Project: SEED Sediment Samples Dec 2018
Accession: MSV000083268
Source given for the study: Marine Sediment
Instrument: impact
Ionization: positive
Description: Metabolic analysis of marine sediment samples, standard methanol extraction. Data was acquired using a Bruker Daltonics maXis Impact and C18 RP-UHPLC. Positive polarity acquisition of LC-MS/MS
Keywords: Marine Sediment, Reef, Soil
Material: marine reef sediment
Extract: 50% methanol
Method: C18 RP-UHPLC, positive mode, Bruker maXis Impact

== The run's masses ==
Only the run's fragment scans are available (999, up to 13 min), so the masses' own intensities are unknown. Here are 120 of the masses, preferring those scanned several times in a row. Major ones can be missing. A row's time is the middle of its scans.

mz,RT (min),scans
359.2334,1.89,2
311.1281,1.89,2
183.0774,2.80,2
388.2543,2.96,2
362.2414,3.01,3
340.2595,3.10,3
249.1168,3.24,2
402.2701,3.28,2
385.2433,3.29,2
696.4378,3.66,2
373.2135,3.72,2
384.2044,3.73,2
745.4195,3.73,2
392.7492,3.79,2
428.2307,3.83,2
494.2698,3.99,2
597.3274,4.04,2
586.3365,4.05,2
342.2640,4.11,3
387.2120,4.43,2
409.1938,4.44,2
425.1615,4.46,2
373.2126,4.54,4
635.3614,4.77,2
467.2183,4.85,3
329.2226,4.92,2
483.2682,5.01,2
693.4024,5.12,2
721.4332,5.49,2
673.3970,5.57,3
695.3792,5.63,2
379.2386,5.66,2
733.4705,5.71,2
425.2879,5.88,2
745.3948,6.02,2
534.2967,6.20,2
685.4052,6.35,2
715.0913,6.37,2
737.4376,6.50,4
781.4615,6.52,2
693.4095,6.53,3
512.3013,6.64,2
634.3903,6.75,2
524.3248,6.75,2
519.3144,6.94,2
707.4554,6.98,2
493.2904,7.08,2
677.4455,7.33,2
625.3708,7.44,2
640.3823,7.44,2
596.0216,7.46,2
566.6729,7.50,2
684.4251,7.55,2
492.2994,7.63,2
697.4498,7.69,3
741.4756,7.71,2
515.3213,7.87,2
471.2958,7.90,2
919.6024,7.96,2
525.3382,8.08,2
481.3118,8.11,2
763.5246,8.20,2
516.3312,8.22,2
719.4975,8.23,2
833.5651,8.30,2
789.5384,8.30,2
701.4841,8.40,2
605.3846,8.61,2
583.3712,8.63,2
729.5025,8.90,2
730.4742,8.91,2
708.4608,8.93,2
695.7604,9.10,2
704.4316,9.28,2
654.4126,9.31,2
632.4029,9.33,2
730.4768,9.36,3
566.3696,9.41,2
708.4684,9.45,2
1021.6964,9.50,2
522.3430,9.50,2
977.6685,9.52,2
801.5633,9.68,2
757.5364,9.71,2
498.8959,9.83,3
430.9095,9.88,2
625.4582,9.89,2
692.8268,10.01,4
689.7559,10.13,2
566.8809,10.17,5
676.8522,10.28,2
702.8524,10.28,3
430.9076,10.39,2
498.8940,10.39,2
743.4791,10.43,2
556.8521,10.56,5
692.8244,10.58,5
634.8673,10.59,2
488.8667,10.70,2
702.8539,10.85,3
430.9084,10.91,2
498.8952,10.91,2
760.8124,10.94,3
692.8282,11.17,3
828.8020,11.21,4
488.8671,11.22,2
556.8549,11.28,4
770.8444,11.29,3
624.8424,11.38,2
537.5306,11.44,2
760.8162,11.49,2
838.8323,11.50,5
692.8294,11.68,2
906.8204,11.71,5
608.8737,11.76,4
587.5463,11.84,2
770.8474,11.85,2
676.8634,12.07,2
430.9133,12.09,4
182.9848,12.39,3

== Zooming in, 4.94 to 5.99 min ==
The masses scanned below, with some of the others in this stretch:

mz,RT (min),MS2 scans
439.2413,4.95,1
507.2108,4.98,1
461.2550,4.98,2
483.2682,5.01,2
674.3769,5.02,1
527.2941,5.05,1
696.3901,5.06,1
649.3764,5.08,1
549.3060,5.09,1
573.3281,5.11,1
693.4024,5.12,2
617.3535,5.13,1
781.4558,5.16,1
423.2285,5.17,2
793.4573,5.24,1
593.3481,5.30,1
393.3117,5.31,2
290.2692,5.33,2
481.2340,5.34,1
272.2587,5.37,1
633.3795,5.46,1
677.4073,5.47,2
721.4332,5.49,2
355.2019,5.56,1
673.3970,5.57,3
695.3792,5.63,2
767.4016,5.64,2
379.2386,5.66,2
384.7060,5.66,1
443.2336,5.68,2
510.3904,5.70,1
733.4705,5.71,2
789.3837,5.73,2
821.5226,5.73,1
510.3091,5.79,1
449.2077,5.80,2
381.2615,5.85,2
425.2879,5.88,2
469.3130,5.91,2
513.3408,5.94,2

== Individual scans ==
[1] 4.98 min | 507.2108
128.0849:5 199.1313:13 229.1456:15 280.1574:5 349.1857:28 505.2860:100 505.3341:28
Best ion formula, uncertain: C26H32N2NaO7+. Another ion of the same compound would help confirm this. Some main peaks are unassigned, so the spectrum may be mixed.

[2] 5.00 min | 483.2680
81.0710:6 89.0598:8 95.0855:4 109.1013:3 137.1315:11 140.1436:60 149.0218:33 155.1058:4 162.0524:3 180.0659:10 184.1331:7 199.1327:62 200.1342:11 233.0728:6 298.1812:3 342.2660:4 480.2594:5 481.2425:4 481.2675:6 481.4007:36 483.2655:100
Small ions: 140.1436 C9H18N+, 109.1013 C8H13+, 95.0855 C7H11+, 89.0598 C4H9O2+. Formula: undetermined. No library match.

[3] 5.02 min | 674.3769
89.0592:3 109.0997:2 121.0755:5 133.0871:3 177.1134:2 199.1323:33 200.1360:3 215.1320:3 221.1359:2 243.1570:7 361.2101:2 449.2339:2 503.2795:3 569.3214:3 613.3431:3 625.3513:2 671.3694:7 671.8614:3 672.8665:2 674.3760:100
Small ions: 121.0755 C7H9N2+, 89.0592 C4H9O2+. Formula: undetermined. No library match.

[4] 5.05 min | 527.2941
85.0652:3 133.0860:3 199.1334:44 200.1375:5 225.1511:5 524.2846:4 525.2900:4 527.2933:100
Small ions: 133.0860 C6H13O3+, 85.0652 C5H9O+. Formula: undetermined. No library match.

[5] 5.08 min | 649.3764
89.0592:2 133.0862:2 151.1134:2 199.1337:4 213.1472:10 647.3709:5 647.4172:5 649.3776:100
Small ions: 133.0862 C6H13O3+, 89.0592 C4H9O2+. Formula: undetermined. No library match.

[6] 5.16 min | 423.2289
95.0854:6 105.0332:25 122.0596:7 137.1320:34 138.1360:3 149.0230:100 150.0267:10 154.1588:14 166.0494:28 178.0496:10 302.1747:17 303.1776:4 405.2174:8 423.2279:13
Likely formula C25H30N2O4 ([M+H]+, ion C25H31N2O4+). Estimated probability 0.90. Class: Benzene and substituted derivatives.
Annotated peaks: 95.0854 = C7H11+; 105.0332 = C7H5O+; 122.0596 = C7H8NO+; 137.1320 = C10H17+; 149.0230 = C8H5O3+; 154.1588 = C10H20N+; 166.0494 = C8H8NO3+; 178.0496 = C9H8NO3+; 302.1747 = C18H24NO3+; 405.2174 = C25H29N2O3+ loss of H2O; 423.2279 = C25H31N2O4+ precursor

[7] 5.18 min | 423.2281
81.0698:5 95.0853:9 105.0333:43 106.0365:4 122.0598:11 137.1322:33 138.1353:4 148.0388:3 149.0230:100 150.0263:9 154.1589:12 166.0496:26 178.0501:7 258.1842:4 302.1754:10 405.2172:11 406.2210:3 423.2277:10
Likely formula C25H30N2O4 ([M+H]+, ion C25H31N2O4+). Estimated probability 0.90. Class: Benzene and substituted derivatives.
Annotated peaks: 81.0698 = C6H9+; 95.0853 = C7H11+; 105.0333 = C7H5O+; 122.0598 = C7H8NO+; 137.1322 = C10H17+; 149.0230 = C8H5O3+; 154.1589 = C10H20N+; 166.0496 = C8H8NO3+; 178.0501 = C9H8NO3+; 258.1842 = C17H24NO+; 302.1754 = C18H24NO3+; 405.2172 = C25H29N2O3+ loss of H2O; 423.2277 = C25H31N2O4+ precursor

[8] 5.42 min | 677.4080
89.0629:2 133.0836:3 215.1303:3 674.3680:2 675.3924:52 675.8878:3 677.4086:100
Formula: undetermined. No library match.

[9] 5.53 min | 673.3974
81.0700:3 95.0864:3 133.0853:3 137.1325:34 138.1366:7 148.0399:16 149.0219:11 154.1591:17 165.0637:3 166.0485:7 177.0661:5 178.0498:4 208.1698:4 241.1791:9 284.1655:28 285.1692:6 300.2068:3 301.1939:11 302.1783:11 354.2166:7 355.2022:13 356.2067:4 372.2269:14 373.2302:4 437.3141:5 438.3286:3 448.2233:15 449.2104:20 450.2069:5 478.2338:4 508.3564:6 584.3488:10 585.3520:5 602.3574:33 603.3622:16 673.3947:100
Best ion formula, uncertain: C39H53N4O6+. Estimated probability 0.64.
Annotated peaks: 81.0700 = C6H9+; 95.0864 = C7H11+; 137.1325 = C10H17+; 148.0399 = C8H6NO2+; 154.1591 = C10H20N+; 166.0485 = C6H6N4O2+•; 177.0661 = C9H9N2O2+; 178.0498 = C9H8NO3+; 208.1698 = C13H22NO+; 241.1791 = C14H25O3+; 300.2068 = C18H26N3O+; 301.1939 = C23H25+; 302.1783 = C21H22N2+•; 354.2166 = C21H28N3O2+; 355.2022 = C21H27N2O3+; 372.2269 = C21H30N3O3+; 437.3141 = C28H41N2O2+; 448.2233 = C26H30N3O4+; 478.2338 = C27H32N3O5+; 508.3564 = C36H46NO+; 584.3488 = C36H46N3O4+ loss of C3H7NO2; 602.3574 = C36H48N3O5+ loss of C3H5NO; 673.3947 = C39H53N4O6+ precursor

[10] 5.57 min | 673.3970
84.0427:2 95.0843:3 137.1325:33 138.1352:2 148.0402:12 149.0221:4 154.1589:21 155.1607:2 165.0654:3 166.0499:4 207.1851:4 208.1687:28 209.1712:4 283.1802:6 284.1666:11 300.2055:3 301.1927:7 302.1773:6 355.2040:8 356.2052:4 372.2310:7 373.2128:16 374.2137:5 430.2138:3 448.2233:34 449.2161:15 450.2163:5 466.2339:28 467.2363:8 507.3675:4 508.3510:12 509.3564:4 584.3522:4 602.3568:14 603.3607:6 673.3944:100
Best ion formula, uncertain: C39H53N4O6+. Estimated probability 0.59.
Annotated peaks: 137.1325 = C10H17+; 154.1589 = C10H20N+; 165.0654 = C8H9N2O2+; 166.0499 = C8H8NO3+; 207.1851 = C13H23N2+; 208.1687 = C13H22NO+; 283.1802 = C18H23N2O+; 300.2055 = C18H26N3O+; 302.1773 = C21H22N2+•; 372.2310 = C26H30NO+; 373.2128 = C21H29N2O4+; 448.2233 = C26H30N3O4+; 449.2161 = C25H29N4O4+; 466.2339 = C26H32N3O5+; 508.3510 = C31H46N3O3+; 584.3522 = C39H44N4O+•; 602.3568 = C36H48N3O5+ loss of C3H5NO; 673.3944 = C39H53N4O6+ precursor

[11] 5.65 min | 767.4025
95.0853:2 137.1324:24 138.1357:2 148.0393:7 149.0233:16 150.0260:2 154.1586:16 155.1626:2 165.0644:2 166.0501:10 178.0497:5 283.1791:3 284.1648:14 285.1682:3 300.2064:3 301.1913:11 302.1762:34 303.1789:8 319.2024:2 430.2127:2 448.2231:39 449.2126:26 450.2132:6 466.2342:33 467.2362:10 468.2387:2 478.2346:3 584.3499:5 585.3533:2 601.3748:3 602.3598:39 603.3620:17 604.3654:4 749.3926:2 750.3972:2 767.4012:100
Likely formula C44H54N4O8 ([M+H]+, ion C44H55N4O8+). Estimated probability 0.81.
Annotated peaks: 95.0853 = C7H11+; 137.1324 = C10H17+; 148.0393 = C8H6NO2+; 149.0233 = C8H5O3+; 154.1586 = C10H20N+; 166.0501 = C8H8NO3+; 178.0497 = C9H8NO3+; 283.1791 = C18H23N2O+; 284.1648 = C18H22NO2+; 300.2064 = C18H26N3O+; 301.1913 = C18H25N2O2+; 319.2024 = C18H27N2O3+; 430.2127 = C26H28N3O3+; 448.2231 = C26H30N3O4+; 749.3926 = C44H53N4O7+ loss of H2O; 767.4012 = C44H55N4O8+ precursor

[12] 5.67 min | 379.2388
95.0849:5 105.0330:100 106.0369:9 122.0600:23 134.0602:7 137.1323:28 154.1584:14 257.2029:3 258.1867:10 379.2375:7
Tentatively N-[(5-benzamido-1,3,3-trimethylcyclohexyl)methyl]benzamide, CC1(C)CC(NC(=O)c2ccccc2)CC(C)(CNC(=O)c2ccccc2)C1 (C24H30N2O2, [M+H]+). Estimated probability 0.65. Class: Benzene and substituted derivatives.
Ranked candidates for C24H30N2O2 [M+H]+: N-[(5-benzamido-1,3,3-trimethylcyclohexyl)methyl]benzamide, CC1(C)CC(NC(=O)c2ccccc2)CC(C)(CNC(=O)c2ccccc2)C1, p=0.65; N-[4-(2-benzamidopropan-2-yl)-1-methylcyclohexyl]benzamide, CC1(NC(=O)c2ccccc2)CCC(C(C)(C)NC(=O)c2ccccc2)CC1, p=0.04; not listed, p=0.31
Annotated peaks: 95.0849 = C7H11+; 105.0330 = C7H5O+; 122.0600 = C7H8NO+; 134.0602 = C8H8NO+; 137.1323 = C10H17+; 154.1584 = C10H20N+; 379.2375 = C24H31N2O2+ precursor

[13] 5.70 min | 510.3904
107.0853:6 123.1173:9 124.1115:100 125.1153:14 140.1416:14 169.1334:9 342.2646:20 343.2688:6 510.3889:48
Small ions: 169.1334 C9H17N2O+, 124.1115 C8H14N+, 107.0853 C8H11+. Tentative formulas, best first: C28H52N3O5+, score 0.48. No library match.

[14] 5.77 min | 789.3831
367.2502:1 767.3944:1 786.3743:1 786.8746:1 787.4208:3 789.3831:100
Best ion formula, uncertain: C44H54N4NaO8+. Another ion of the same compound would help confirm this.

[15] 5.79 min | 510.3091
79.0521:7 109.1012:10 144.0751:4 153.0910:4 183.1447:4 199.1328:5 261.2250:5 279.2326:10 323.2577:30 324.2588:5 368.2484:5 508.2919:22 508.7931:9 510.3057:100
Small ions: 153.0910 C9H13O2+, 109.1012 C8H13+. Formula: undetermined. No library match.

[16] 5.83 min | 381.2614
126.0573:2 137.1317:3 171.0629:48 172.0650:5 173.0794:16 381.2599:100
Best ion formula, uncertain: C20H38NaO5+. Estimated probability 0.67.
Annotated peaks: 137.1317 = C10H17+; 171.0629 = C6H12NaO4+; 381.2599 = C20H38NaO5+ precursor

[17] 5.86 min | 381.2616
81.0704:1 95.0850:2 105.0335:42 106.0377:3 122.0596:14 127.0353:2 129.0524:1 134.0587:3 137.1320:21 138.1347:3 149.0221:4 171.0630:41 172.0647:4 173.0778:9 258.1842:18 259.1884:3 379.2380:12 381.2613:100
Small ions: 137.1320 C10H17+, 122.0596 C7H8NO+, 95.0850 C7H11+. Formula: undetermined. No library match.

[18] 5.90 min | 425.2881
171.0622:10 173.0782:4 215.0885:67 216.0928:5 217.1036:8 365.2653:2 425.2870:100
Likely formula C22H42O6 ([M+Na]+, ion C22H42NaO6+). Estimated probability 0.75.
Annotated peaks: 171.0622 = C6H12NaO4+; 173.0782 = C6H14NaO4+; 215.0885 = C8H16NaO5+; 217.1036 = C8H18NaO5+; 425.2870 = C22H42NaO6+ precursor

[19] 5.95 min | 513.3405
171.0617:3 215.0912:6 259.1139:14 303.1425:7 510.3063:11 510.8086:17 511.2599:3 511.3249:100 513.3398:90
Best ion formula, uncertain: C26H50NaO8+. This scan alone may not settle the call.

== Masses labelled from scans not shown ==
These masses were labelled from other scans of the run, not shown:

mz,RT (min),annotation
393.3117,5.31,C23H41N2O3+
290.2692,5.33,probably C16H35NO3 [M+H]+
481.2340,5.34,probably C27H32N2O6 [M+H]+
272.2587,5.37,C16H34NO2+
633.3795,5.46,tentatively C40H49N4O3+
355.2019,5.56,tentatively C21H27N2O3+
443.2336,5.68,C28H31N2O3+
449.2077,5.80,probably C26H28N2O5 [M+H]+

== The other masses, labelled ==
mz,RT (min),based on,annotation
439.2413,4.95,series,"probably an ethoxylated polymer, in a series 44.026 Da apart in neutral mass"
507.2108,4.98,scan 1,tentatively C26H32N2NaO7+ (the spectrum may be mixed)
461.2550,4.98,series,"probably an ethoxylated polymer, in a series 44.026 Da apart in neutral mass"
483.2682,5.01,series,"probably an ethoxylated polymer, in a series 44.026 Da apart in neutral mass"
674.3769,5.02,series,"probably an ethoxylated polymer, in a series 44.026 Da apart in neutral mass"
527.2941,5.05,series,"probably an ethoxylated polymer, in a series 44.026 Da apart in neutral mass"
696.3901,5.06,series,"probably an ethoxylated polymer, in a series 44.026 Da apart in neutral mass"
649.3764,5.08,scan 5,unassigned
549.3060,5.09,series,"probably an ethoxylated polymer, in a series 44.026 Da apart in neutral mass"
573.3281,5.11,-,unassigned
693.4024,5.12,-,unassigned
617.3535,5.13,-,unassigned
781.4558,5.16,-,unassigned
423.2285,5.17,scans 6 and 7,probably C25H30N2O4 [M+H]+
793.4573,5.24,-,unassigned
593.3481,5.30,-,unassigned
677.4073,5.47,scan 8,unassigned
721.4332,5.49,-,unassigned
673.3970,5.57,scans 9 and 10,tentatively C39H53N4O6+
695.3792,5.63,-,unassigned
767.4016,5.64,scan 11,probably C44H54N4O8 [M+H]+
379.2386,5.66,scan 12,"tentatively N-[(5-benzamido-1,3,3-trimethylcyclohexyl)methyl]benzamide, C24H30N2O2 [M+H]+, usually a lab contaminant"
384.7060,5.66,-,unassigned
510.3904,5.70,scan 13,unassigned
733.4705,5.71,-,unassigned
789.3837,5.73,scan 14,tentatively C44H54N4NaO8+
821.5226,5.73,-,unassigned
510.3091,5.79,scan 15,unassigned
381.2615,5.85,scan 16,tentatively C20H38NaO5+
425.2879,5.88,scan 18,probably C22H42O6 [M+Na]+
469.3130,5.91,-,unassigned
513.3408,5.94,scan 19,tentatively C26H50NaO8+